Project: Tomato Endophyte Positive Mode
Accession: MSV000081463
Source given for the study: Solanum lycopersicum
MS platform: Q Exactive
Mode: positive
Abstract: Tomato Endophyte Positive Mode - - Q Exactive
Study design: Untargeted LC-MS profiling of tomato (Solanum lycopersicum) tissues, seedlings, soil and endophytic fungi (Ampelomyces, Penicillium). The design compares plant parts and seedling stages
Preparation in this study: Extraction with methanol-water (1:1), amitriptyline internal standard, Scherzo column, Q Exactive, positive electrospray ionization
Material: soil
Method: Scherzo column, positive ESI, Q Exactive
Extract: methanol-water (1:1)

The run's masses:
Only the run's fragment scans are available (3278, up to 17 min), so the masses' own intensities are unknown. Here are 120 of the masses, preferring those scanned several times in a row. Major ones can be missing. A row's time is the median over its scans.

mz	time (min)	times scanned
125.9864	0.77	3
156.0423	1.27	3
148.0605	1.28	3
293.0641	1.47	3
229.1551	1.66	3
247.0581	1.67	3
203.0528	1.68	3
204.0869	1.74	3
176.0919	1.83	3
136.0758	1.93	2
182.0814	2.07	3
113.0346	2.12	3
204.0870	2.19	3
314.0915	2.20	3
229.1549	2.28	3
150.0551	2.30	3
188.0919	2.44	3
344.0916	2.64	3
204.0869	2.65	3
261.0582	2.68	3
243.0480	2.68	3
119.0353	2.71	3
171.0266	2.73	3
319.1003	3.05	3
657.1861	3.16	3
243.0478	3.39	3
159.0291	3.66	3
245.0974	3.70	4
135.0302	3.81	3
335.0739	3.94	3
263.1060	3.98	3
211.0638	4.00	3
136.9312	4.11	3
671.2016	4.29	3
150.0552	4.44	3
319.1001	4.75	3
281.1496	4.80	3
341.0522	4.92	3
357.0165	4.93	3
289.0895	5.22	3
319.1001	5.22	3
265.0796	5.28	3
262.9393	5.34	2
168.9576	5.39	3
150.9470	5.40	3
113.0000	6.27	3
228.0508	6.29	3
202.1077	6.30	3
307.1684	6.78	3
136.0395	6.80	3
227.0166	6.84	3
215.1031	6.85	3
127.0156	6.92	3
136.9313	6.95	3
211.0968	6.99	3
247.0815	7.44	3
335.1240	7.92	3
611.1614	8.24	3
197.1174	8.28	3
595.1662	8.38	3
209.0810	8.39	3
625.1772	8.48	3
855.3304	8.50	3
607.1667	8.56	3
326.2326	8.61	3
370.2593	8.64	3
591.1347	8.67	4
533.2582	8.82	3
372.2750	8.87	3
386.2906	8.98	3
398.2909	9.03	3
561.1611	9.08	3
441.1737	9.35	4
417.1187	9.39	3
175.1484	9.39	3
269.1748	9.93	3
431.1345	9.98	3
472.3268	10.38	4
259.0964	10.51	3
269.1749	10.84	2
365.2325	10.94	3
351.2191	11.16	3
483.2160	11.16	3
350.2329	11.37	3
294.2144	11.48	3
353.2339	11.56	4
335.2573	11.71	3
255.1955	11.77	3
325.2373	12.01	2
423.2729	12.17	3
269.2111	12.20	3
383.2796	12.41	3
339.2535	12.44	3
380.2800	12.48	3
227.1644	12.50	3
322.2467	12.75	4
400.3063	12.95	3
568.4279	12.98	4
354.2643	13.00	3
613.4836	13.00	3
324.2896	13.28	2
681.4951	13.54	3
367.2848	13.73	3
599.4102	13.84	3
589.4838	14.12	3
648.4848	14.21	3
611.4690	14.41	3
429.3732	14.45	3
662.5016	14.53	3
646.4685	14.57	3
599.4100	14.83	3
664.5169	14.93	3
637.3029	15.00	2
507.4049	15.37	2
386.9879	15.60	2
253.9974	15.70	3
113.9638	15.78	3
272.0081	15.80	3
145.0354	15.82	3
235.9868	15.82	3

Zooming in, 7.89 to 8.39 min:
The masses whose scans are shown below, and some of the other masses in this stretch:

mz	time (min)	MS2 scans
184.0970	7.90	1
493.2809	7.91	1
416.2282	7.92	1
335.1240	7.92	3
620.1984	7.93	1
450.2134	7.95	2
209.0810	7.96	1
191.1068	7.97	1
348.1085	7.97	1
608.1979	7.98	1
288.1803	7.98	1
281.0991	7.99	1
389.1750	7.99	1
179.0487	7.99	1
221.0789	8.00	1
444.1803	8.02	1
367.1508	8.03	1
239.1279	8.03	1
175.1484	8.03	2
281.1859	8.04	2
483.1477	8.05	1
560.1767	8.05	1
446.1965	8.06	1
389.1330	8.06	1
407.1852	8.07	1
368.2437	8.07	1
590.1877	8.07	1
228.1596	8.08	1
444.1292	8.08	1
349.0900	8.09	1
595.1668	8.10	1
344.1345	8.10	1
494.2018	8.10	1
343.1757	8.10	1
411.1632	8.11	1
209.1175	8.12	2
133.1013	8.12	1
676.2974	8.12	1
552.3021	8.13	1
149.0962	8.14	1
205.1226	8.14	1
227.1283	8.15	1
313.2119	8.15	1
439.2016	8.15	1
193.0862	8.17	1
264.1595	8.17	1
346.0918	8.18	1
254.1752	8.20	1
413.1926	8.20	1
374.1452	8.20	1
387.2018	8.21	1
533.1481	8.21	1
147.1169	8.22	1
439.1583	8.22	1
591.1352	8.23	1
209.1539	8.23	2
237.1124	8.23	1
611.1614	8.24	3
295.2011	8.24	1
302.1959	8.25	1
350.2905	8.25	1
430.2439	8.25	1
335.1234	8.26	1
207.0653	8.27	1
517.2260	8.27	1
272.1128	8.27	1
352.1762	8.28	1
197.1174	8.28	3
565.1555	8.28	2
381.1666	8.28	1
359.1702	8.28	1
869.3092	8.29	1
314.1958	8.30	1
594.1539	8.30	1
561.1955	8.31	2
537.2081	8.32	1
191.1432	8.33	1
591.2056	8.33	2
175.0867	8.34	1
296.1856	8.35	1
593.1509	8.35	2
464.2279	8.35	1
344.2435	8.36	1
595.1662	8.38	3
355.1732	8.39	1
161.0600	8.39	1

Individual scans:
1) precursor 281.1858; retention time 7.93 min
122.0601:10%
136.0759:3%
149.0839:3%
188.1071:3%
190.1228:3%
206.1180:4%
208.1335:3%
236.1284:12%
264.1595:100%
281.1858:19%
The ion is C15H25N2O3+. (p = 0.96).
Annotated peaks:
  281.1858 precursor
  264.1595 C15H22NO3+ loss of NH3
  236.1284 C13H18NO3+ loss of C2H7N
  122.0601 C7H8NO+

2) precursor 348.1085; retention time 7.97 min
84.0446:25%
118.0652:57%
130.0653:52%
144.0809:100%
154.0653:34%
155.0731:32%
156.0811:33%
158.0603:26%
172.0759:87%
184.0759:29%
The ion is C17H18NO7+. (p = 0.99).
Annotated peaks:
  184.0759 C12H10NO+
  172.0759 C11H10NO+
  158.0603 C10H8NO+
  156.0811 C11H10N+
  155.0731 C11H9N+•
  154.0653 C11H8N+
  144.0809 C10H10N+
  130.0653 C9H8N+
  118.0652 C8H8N+
  84.0446 C4H6NO+

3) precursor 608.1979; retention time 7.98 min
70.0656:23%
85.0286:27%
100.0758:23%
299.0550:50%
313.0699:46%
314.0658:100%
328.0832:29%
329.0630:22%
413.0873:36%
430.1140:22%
Likely formula C28H33NO14 ([M+H]+, ion C28H34NO14+). (p = 0.91).
Annotated peaks:
  430.1140 C21H20NO9+
  413.0873 C21H17O9+
  328.0832 C17H14NO6+
  314.0658 C16H12NO6+
  313.0699 C17H13O6+
  299.0550 C16H11O6+
  100.0758 C5H10NO+
  85.0286 C4H5O2+
  70.0656 C4H8N+

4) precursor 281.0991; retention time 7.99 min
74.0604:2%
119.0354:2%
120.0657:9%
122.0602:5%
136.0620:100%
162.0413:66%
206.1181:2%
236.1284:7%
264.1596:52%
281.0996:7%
[M+H]+ of C10H12N6O4; best candidate, uncertain: 3-hydroxy-2-(7H-purin-6-ylcarbamoylamino)butanoic acid, CC(O)C(NC(=O)Nc1ncnc2nc[nH]c12)C(=O)O. (p = 0.63).
Annotated peaks:
  281.0996 precursor
  162.0413 C6H4N5O+
  136.0620 C5H6N5+
  122.0602 C7H8NO+
  120.0657 C4H10NO3+
Chance of each structure for C10H12N6O4 [M+H]+:
  63% 3-hydroxy-2-(7H-purin-6-ylcarbamoylamino)butanoic acid, CC(O)C(NC(=O)Nc1ncnc2nc[nH]c12)C(=O)O
  37% something else

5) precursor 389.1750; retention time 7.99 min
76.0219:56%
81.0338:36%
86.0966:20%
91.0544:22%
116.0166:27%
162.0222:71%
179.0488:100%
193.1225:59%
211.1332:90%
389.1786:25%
Low-mass fragments fit 91.0544 C7H7+, 86.0966 C5H12N+, 81.0338 C5H5O+. Often a marker: 91.0544 (benzyl or tropylium), 86.0966 (leucine or isoleucine immonium); isomers are possible. Tentative formulas, best first: C17H29N2O6S+ 0.47. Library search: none.

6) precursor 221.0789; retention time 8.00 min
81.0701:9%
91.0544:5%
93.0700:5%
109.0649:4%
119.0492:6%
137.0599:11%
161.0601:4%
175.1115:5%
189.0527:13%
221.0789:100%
The ion is C10H14NaO4+. (p = 0.99).
Annotated peaks:
  221.0789 precursor
  189.0527 C9H10NaO3+ loss of CH4O
  161.0601 C10H9O2+
  137.0599 C8H9O2+ loss of C2H5NaO2
  119.0492 C8H7O+
  109.0649 C7H9O+
  93.0700 C7H9+
  91.0544 C7H7+
  81.0701 C6H9+

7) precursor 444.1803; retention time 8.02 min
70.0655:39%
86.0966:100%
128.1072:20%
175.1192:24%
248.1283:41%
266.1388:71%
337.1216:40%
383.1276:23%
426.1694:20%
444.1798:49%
Precursor loses H2O to 426.1694. Tentative formulas, best first: C19H30N3O7S+ 0.61. Top candidate: [M+H]+ of C19H29N3O7S. If C19H30N3O7S+: assigned product ions: 426.1694 C19H28N3O6S+, 383.1276 C17H23N2O6S+, 337.1216 C16H21N2O4S+, 266.1388 C14H20NO4+, 248.1283 C14H18NO3+, 128.1072 C7H14NO+, 86.0966 C5H12N+, 70.0655 C4H8N+. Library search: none.

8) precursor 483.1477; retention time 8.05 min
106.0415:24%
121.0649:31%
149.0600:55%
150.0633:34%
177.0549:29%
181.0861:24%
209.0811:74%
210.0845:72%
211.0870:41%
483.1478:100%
Low-mass fragments fit 121.0649 C8H9O+. Formula: undetermined. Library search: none.

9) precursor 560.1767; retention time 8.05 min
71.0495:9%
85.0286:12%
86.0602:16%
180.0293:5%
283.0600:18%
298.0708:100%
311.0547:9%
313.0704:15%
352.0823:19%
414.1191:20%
Likely formula C27H29NO12 ([M+H]+, ion C27H30NO12+). (p = 0.79).
Annotated peaks:
  414.1191 C21H20NO8+
  352.0823 C19H14NO6+
  313.0704 C17H13O6+
  311.0547 C17H11O6+
  298.0708 C16H12NO5+
  283.0600 C16H11O5+
  180.0293 C8H6NO4+
  86.0602 C4H8NO+
  85.0286 C4H5O2+
  71.0495 C4H7O+

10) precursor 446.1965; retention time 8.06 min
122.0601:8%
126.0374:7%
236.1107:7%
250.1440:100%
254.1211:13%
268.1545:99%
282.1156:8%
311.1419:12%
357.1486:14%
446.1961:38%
Low-mass fragments fit 122.0601 C7H8NO+. Tentative formulas, best first: C19H32N3O7S+ 0.47. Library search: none.

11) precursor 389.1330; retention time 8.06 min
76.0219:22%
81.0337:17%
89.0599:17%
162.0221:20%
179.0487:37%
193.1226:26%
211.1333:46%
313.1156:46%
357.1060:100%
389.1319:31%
Likely formula C17H22N2O7 ([M+Na]+, ion C17H22N2NaO7+). Another ion of the same compound would help confirm this. (p = 0.85).
Annotated peaks:
  389.1319 precursor
  357.1060 C16H18N2NaO6+ loss of CH4O
  313.1156 C15H18N2NaO4+ loss of C2H4O3
  211.1333 C12H19O3+
  193.1226 C12H17O2+
  179.0487 C13H7O+
  89.0599 C4H9O2+
  81.0337 C5H5O+

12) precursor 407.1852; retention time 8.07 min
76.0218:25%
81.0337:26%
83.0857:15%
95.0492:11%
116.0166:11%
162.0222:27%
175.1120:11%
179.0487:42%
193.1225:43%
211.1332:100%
Ion formula probably C17H31N2O7S+. (p = 0.56).
Annotated peaks:
  211.1332 C12H19O3+
  193.1225 C12H17O2+
  175.1120 C12H15O+
  162.0222 C5H8NO3S+
  116.0166 C4H6NOS+
  95.0492 C6H7O+
  83.0857 C6H11+
  81.0337 C5H5O+
  76.0218 C2H6NS+

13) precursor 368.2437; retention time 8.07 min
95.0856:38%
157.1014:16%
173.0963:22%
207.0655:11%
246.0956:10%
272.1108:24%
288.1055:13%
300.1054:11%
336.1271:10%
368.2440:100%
Low-mass fragments fit 157.1014 C12H13+, 95.0856 C7H11+. Formula: undetermined. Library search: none.

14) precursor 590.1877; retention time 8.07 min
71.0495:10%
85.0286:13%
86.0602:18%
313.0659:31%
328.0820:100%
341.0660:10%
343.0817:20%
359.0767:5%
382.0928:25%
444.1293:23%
Ion formula probably C28H32NO13+. (p = 0.59).
Annotated peaks:
  444.1293 C22H22NO9+
  382.0928 C20H16NO7+
  359.0767 C18H15O8+
  343.0817 C18H15O7+
  341.0660 C18H13O7+
  328.0820 C17H14NO6+
  86.0602 C4H8NO+
  85.0286 C4H5O2+
  71.0495 C4H7O+

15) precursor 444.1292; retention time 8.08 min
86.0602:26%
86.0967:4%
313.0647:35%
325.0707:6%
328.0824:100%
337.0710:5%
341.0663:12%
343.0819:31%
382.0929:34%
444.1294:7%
Ion formula probably C22H22NO9+. Another ion of the same compound would help confirm this. (p = 0.56).
Annotated peaks:
  444.1294 precursor
  382.0929 C20H16NO7+ loss of C2H6O2
  343.0819 C18H15O7+
  341.0663 C18H13O7+
  337.0710 C19H13O6+
  328.0824 C17H14NO6+
  325.0707 C18H13O6+
  86.0602 C4H8NO+

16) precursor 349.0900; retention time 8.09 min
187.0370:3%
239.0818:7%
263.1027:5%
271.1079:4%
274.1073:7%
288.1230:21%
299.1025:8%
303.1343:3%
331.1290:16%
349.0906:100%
The ion is C15H18NaO8+. This scan alone may not settle the call.

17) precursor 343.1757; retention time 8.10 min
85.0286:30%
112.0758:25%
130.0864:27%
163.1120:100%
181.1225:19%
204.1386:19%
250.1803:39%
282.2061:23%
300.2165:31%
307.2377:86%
Likely formula C17H26O7 ([M+H]+, ion C17H27O7+). Some main peaks are unassigned, so the spectrum may be mixed.

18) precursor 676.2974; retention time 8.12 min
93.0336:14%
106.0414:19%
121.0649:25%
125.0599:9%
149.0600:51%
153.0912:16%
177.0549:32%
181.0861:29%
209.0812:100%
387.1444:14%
Likely formula C34H42O13 ([M+NH4]+, ion C34H46NO13+). (p = 0.83).
Annotated peaks:
  387.1444 C21H23O7+
  209.0812 C11H13O4+
  181.0861 C10H13O3+
  177.0549 C10H9O3+
  153.0912 C9H13O2+
  149.0600 C9H9O2+
  125.0599 C7H9O2+
  121.0649 C8H9O+
  106.0414 C7H6O+•
  93.0336 C6H5O+

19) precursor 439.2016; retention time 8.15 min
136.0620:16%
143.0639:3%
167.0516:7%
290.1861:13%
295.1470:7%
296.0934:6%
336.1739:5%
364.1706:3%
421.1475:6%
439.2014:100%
Precursor loses C2H5NO2 to 364.1706. Low-mass fragments fit 136.0620 C5H6N5+. Often a marker: 136.0620 (protonated adenine); isomers are possible. Formula: undetermined. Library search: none.

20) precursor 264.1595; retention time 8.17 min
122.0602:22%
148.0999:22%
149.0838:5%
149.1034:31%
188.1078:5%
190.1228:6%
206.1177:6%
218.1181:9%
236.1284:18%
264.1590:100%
Likely formula C15H21NO3 ([M+H]+, ion C15H22NO3+). (p = 0.72).
Annotated peaks:
  264.1590 precursor
  236.1284 C13H18NO3+ loss of C2H4
  218.1181 C13H16NO2+ loss of C2H6O
  206.1177 C12H16NO2+ loss of C3H6O
  190.1228 C12H16NO+ loss of C3H6O2
  188.1078 C12H14NO+ loss of C3H8O2
  149.0838 C9H11NO+•
  122.0602 C7H8NO+

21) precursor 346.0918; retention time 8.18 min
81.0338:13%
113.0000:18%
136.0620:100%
[M+H]+ of C11H16N5O6P; a weak lead is COP(=O)(O)OC1CC(n2cnc3c(N)ncnc32)OC1CO or something close to it. (p = 0.51).
Annotated peaks:
  136.0620 C5H6N5+
  113.0000 CH6O4P+
  81.0338 C5H5O+
Chance of each structure for C11H16N5O6P [M+H]+:
  41% COP(=O)(O)OC1CC(n2cnc3c(N)ncnc32)OC1CO
  6% COP(=O)(O)OCC1OC(n2cnc3c(N)ncnc32)CC1O
  53% something else

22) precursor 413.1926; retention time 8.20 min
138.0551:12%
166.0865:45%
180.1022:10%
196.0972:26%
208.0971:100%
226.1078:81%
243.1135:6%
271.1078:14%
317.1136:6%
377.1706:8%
Low-mass fragments fit 138.0551 C7H8NO2+. Tentative formulas, best first: C19H29N2O8+ 0.45. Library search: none.

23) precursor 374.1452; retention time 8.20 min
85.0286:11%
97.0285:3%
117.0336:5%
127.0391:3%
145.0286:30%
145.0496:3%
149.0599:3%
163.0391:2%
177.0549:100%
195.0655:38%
[M+NH4]+ of C16H20O9; a weak lead is COc1cc(C=CC(=O)O)ccc1OC1OC(CO)C(O)C(O)C1O or something close to it. (p = 0.61). Likely class: Organooxygen compounds.
Annotated peaks:
  195.0655 C10H11O4+
  177.0549 C10H9O3+
  145.0286 C9H5O2+
  117.0336 C8H5O+
  85.0286 C4H5O2+

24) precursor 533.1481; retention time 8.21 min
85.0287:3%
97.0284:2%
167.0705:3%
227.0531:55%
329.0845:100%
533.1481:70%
Likely formula C20H30O15 ([M+Na]+, ion C20H30NaO15+). (p = 0.85). Likely class: Carboxylic acids and derivatives.
Annotated peaks:
  533.1481 precursor
  329.0845 C12H18NaO9+
  227.0531 C8H12NaO6+
Chance of each structure for C20H30O15 [M+Na]+:
  11% CC(=O)OCC1OC(OC2(COC(C)=O)OC(CO)C(O)C2O)C(OC(C)=O)C(O)C1OC(C)=O
  11% CC(=O)OCC1OC(OC2(COC(C)=O)OC(CO)C(O)C2O)C(OC(C)=O)C(OC(C)=O)C1O
  78% something else

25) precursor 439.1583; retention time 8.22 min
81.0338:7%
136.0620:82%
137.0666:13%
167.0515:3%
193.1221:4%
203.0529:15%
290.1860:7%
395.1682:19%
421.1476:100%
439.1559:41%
Likely formula C19H28O10 ([M+Na]+, ion C19H28NaO10+). Another ion of the same compound would help confirm this. (p = 0.78).
Annotated peaks:
  439.1559 precursor
  421.1476 C19H26NaO9+ loss of H2O
  395.1682 C18H28NaO8+ loss of CO2
  203.0529 C6H12NaO6+
  81.0338 C5H5O+

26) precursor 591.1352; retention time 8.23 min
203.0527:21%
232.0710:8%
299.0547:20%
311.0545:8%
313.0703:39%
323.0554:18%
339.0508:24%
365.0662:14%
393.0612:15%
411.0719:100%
Ion formula probably C27H27O15+. (p = 0.88).
Annotated peaks:
  411.0719 C21H15O9+
  393.0612 C21H13O8+
  365.0662 C20H13O7+
  339.0508 C18H11O7+
  323.0554 C18H11O6+
  313.0703 C17H13O6+
  311.0545 C17H11O6+
  299.0547 C16H11O6+

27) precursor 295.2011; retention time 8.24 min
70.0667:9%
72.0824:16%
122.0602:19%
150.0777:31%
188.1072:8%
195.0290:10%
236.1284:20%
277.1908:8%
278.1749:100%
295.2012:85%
Likely formula C16H26N2O3 ([M+H]+, ion C16H27N2O3+). (p = 0.78).
Annotated peaks:
  295.2012 precursor
  278.1749 C16H24NO3+ loss of NH3
  277.1908 C16H25N2O2+ loss of H2O
  236.1284 C13H18NO3+ loss of C3H9N
  122.0602 C7H8NO+

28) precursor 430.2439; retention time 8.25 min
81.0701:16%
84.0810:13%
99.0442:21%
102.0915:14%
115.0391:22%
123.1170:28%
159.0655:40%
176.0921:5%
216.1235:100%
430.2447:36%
[M+H]+ of C21H35NO8, probably COC(=O)CCC(=O)OCCN1C(C)(C)CC(OC(=O)CCC(=O)OC)CC1(C)C. (p = 0.77). Likely class: Carboxylic acids and derivatives.
Annotated peaks:
  430.2447 precursor
  216.1235 C10H18NO4+
  176.0921 C7H14NO4+
  159.0655 C7H11O4+
  123.1170 C9H15+
  115.0391 C5H7O3+
  102.0915 C5H12NO+
  99.0442 C5H7O2+
  84.0810 C5H10N+ tetrahydropyridinium (piperidine type)
  81.0701 C6H9+
Chance of each structure for C21H35NO8 [M+H]+:
  77% COC(=O)CCC(=O)OCCN1C(C)(C)CC(OC(=O)CCC(=O)OC)CC1(C)C
  23% something else

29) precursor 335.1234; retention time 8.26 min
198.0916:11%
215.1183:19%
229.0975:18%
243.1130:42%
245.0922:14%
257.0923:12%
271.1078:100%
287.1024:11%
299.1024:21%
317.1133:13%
Likely formula C16H18N2O6 ([M+H]+, ion C16H19N2O6+). (p = 0.84).
Annotated peaks:
  317.1133 C16H17N2O5+ loss of H2O
  299.1024 C16H15N2O4+ loss of 2 H2O
  287.1024 C15H15N2O4+ loss of CH4O2
  271.1078 C15H15N2O3+ loss of CH2O2 + H2O
  257.0923 C14H13N2O3+ loss of C2H6O3
  245.0922 C13H13N2O3+ loss of C3H6O3
  243.1130 C14H15N2O2+ loss of C2H4O4
  229.0975 C13H13N2O2+
  215.1183 C13H15N2O+
  198.0916 C13H12NO+

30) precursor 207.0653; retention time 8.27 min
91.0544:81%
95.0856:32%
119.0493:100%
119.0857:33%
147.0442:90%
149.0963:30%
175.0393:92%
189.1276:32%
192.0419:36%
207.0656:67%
[M+H-H2O]+ of C11H12O5, probably Sinapic acid, COc1cc(C=CC(=O)O)cc(OC)c1O. (p = 0.78).
Annotated peaks:
  207.0656 precursor
  192.0419 C10H8O4+•
  175.0393 C10H7O3+ loss of CH4O
  147.0442 C9H7O2+ coumaroyl acylium
  119.0857 C9H11+ loss of C2O4
  119.0493 C8H7O+ loss of C3H4O3
  91.0544 C7H7+ benzyl/tropylium
Chance of each structure for C11H12O5 [M+H-H2O]+:
  78% Sinapic acid, COc1cc(C=CC(=O)O)cc(OC)c1O
  22% something else

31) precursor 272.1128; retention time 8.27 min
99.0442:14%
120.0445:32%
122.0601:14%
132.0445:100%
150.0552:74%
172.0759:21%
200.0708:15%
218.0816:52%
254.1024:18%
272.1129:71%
[M+H]+ of C12H17NO6, probably O=C(O)c1ccccc1NCC(O)C(O)C(O)CO. (p = 0.70). Likely class: Benzene and substituted derivatives.
Annotated peaks:
  272.1129 precursor
  254.1024 C12H16NO5+ loss of H2O
  218.0816 C12H12NO3+ loss of 3 H2O
  200.0708 C12H10NO2+
  172.0759 C11H10NO+
  150.0552 C8H8NO2+
  132.0445 C8H6NO+
  122.0601 C7H8NO+
  120.0445 C7H6NO+
  99.0442 C5H7O2+
Chance of each structure for C12H17NO6 [M+H]+:
  70% O=C(O)c1ccccc1NCC(O)C(O)C(O)CO
  30% something else

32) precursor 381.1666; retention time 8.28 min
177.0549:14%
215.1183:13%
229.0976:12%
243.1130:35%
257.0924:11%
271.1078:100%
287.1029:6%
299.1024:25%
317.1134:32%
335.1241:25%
Precursor loses C2H6O to 335.1241. Tentative formulas, best first: C18H25N2O7+ 0.15. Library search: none.

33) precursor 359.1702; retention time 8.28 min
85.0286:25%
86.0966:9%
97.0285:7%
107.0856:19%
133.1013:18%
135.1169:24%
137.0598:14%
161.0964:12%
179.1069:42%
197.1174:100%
Likely formula C17H26O8 ([M+H]+, ion C17H27O8+). (p = 0.98).
Annotated peaks:
  197.1174 C11H17O3+
  179.1069 C11H15O2+
  161.0964 C11H13O+
  137.0598 C8H9O2+
  135.1169 C10H15+
  133.1013 C10H13+
  107.0856 C8H11+
  97.0285 C5H5O2+
  85.0286 C4H5O2+
Chance of each structure for C17H26O8 [M+H]+:
  38% CC1(C)CC(OC2OC(CO)C(O)C(O)C2O)CC2(C)OC(=O)C=C12
  62% something else

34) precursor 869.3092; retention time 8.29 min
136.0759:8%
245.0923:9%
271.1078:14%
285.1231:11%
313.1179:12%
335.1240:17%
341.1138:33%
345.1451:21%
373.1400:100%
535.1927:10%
Low-mass fragments fit 136.0759 C8H10NO+. Formula: undetermined. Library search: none.

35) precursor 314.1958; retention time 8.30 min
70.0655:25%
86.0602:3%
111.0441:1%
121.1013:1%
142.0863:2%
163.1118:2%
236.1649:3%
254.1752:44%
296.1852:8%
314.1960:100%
The ion is C16H28NO5+. (p = 0.99).
Annotated peaks:
  314.1960 precursor
  296.1852 C16H26NO4+ loss of H2O
  254.1752 C14H24NO3+ loss of C2H4O2
  236.1649 C14H22NO2+ loss of C2H6O3
  142.0863 C7H12NO2+
  86.0602 C4H8NO+
  70.0655 C4H8N+

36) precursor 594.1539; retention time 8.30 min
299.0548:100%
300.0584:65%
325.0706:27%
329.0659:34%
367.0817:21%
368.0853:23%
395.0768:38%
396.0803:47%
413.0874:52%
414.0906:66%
Likely formula C27H28O15 ([M+H]+, ion C27H29O15+). (p = 0.84) Likely class: Flavonoids. The selected precursor is its M+1 isotope peak.

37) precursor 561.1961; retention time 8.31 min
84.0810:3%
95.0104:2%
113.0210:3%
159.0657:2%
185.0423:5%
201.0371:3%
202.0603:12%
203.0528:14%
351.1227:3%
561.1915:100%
Low-mass fragments fit 84.0810 C5H10N+. Often a marker: 84.0810 (lysine or pipecolate immonium); isomers are possible. Formula: undetermined. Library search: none.

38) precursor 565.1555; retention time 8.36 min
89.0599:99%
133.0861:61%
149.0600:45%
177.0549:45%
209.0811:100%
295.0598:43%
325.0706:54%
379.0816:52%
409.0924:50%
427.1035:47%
[M+H]+ of C26H28O14; a weak lead is Schaftoside, O=c1cc(-c2ccc(O)cc2)oc2c(C3OCC(O)C(O)C3O)c(O)c(C3OC(CO)C(O)C(O)C3O)c(O)c12 or something close to it. (p = 0.50).
Annotated peaks:
  427.1035 C22H19O9+
  325.0706 C18H13O6+
  295.0598 C17H11O5+
  209.0811 C11H13O4+
  177.0549 C10H9O3+
  149.0600 C9H9O2+
  133.0861 C6H13O3+
  89.0599 C4H9O2+

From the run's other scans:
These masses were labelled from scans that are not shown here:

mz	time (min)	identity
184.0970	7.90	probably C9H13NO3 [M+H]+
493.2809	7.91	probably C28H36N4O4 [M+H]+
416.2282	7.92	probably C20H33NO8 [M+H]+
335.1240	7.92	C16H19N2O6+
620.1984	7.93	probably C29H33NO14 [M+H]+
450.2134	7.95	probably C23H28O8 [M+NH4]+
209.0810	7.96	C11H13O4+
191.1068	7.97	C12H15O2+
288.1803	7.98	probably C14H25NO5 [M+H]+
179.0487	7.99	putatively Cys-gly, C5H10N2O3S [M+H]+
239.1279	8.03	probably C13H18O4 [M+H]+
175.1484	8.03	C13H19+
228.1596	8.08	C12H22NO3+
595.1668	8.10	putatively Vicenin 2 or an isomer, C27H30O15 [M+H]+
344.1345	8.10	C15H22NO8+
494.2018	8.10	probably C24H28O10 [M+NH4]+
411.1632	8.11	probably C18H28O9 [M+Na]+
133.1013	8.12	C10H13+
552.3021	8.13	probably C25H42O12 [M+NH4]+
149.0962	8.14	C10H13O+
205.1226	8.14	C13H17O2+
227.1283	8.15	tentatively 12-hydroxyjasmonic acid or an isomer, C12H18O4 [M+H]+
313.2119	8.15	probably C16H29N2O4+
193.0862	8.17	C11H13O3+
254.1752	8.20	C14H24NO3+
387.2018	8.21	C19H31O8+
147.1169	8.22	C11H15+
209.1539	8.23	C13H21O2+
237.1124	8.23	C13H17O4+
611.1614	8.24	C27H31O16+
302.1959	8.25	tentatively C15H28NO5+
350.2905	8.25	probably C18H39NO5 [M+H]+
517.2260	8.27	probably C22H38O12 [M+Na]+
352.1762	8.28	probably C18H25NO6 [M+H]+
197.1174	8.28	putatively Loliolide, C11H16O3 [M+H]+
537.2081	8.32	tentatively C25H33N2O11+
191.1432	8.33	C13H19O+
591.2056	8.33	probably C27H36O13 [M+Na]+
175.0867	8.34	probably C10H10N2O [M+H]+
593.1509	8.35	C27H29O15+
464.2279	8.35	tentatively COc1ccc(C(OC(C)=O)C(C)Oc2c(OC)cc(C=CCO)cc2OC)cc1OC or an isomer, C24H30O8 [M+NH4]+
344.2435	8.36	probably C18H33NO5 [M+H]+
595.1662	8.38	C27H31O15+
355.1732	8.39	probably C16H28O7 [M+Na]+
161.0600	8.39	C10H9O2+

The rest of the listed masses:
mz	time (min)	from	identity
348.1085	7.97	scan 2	C17H18NO7+
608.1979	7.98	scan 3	probably C28H33NO14 [M+H]+
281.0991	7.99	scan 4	tentatively 3-hydroxy-2-(7H-purin-6-ylcarbamoylamino)butanoic acid, C10H12N6O4 [M+H]+
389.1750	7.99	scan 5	no label
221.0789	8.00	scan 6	C10H14NaO4+
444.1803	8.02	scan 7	no label
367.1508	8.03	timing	probably [M+H]+ of the molecule that gives 389.1330 (C17H22N2O7)
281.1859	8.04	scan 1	C15H25N2O3+
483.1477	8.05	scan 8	no label
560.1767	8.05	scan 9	probably C27H29NO12 [M+H]+
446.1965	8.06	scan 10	no label
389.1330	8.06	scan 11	probably C17H22N2O7 [M+Na]+
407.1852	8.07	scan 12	tentatively C17H31N2O7S+
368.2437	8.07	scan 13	no label
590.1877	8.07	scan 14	tentatively C28H32NO13+
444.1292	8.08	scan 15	tentatively C22H22NO9+
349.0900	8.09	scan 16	probably C15H18NaO8+
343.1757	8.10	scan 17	probably C17H26O7 [M+H]+ (the spectrum may be mixed)
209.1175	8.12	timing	probably [M+H-H2O]+ of the molecule that gives 227.1283 (tentatively 12-hydroxyjasmonic acid or an isomer)
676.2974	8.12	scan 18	probably C34H42O13 [M+NH4]+
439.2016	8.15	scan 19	no label
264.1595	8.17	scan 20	probably C15H21NO3 [M+H]+
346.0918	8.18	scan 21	tentatively COP(=O)(O)OC1CC(n2cnc3c(N)ncnc32)OC1CO or an isomer, C11H16N5O6P [M+H]+
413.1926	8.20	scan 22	no label
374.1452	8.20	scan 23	tentatively COc1cc(C=CC(=O)O)ccc1OC1OC(CO)C(O)C(O)C1O or an isomer, C16H20O9 [M+NH4]+
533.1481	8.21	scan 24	probably C20H30O15 [M+Na]+
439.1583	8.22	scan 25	probably C19H28O10 [M+Na]+
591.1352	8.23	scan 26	tentatively C27H27O15+
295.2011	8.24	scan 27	probably C16H26N2O3 [M+H]+
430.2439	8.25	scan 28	likely COC(=O)CCC(=O)OCCN1C(C)(C)CC(OC(=O)CCC(=O)OC)CC1(C)C, C21H35NO8 [M+H]+, usually a lab contaminant
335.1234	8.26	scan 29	probably C16H18N2O6 [M+H]+
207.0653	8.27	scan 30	likely Sinapic acid, C11H12O5 [M+H-H2O]+
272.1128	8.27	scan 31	likely O=C(O)c1ccccc1NCC(O)C(O)C(O)CO, C12H17NO6 [M+H]+
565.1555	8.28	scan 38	tentatively Schaftoside or an isomer, C26H28O14 [M+H]+
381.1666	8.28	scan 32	no label
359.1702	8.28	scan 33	probably C17H26O8 [M+H]+
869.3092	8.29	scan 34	no label
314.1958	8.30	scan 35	C16H28NO5+
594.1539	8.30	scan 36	perhaps an isotope peak of C27H29O15+
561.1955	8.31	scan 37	no label
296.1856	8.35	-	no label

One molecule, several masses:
- At 8.06 min, 2 masses probably come from one molecule, C17H22N2O7: 389.1330 [M+Na]+ and 367.1508 [M+H]+.
- At 8.15 min, 2 masses probably come from one molecule, tentatively 12-hydroxyjasmonic acid or an isomer (C12H18O4): 227.1283 [M+H]+ and 209.1175 [M+H-H2O]+.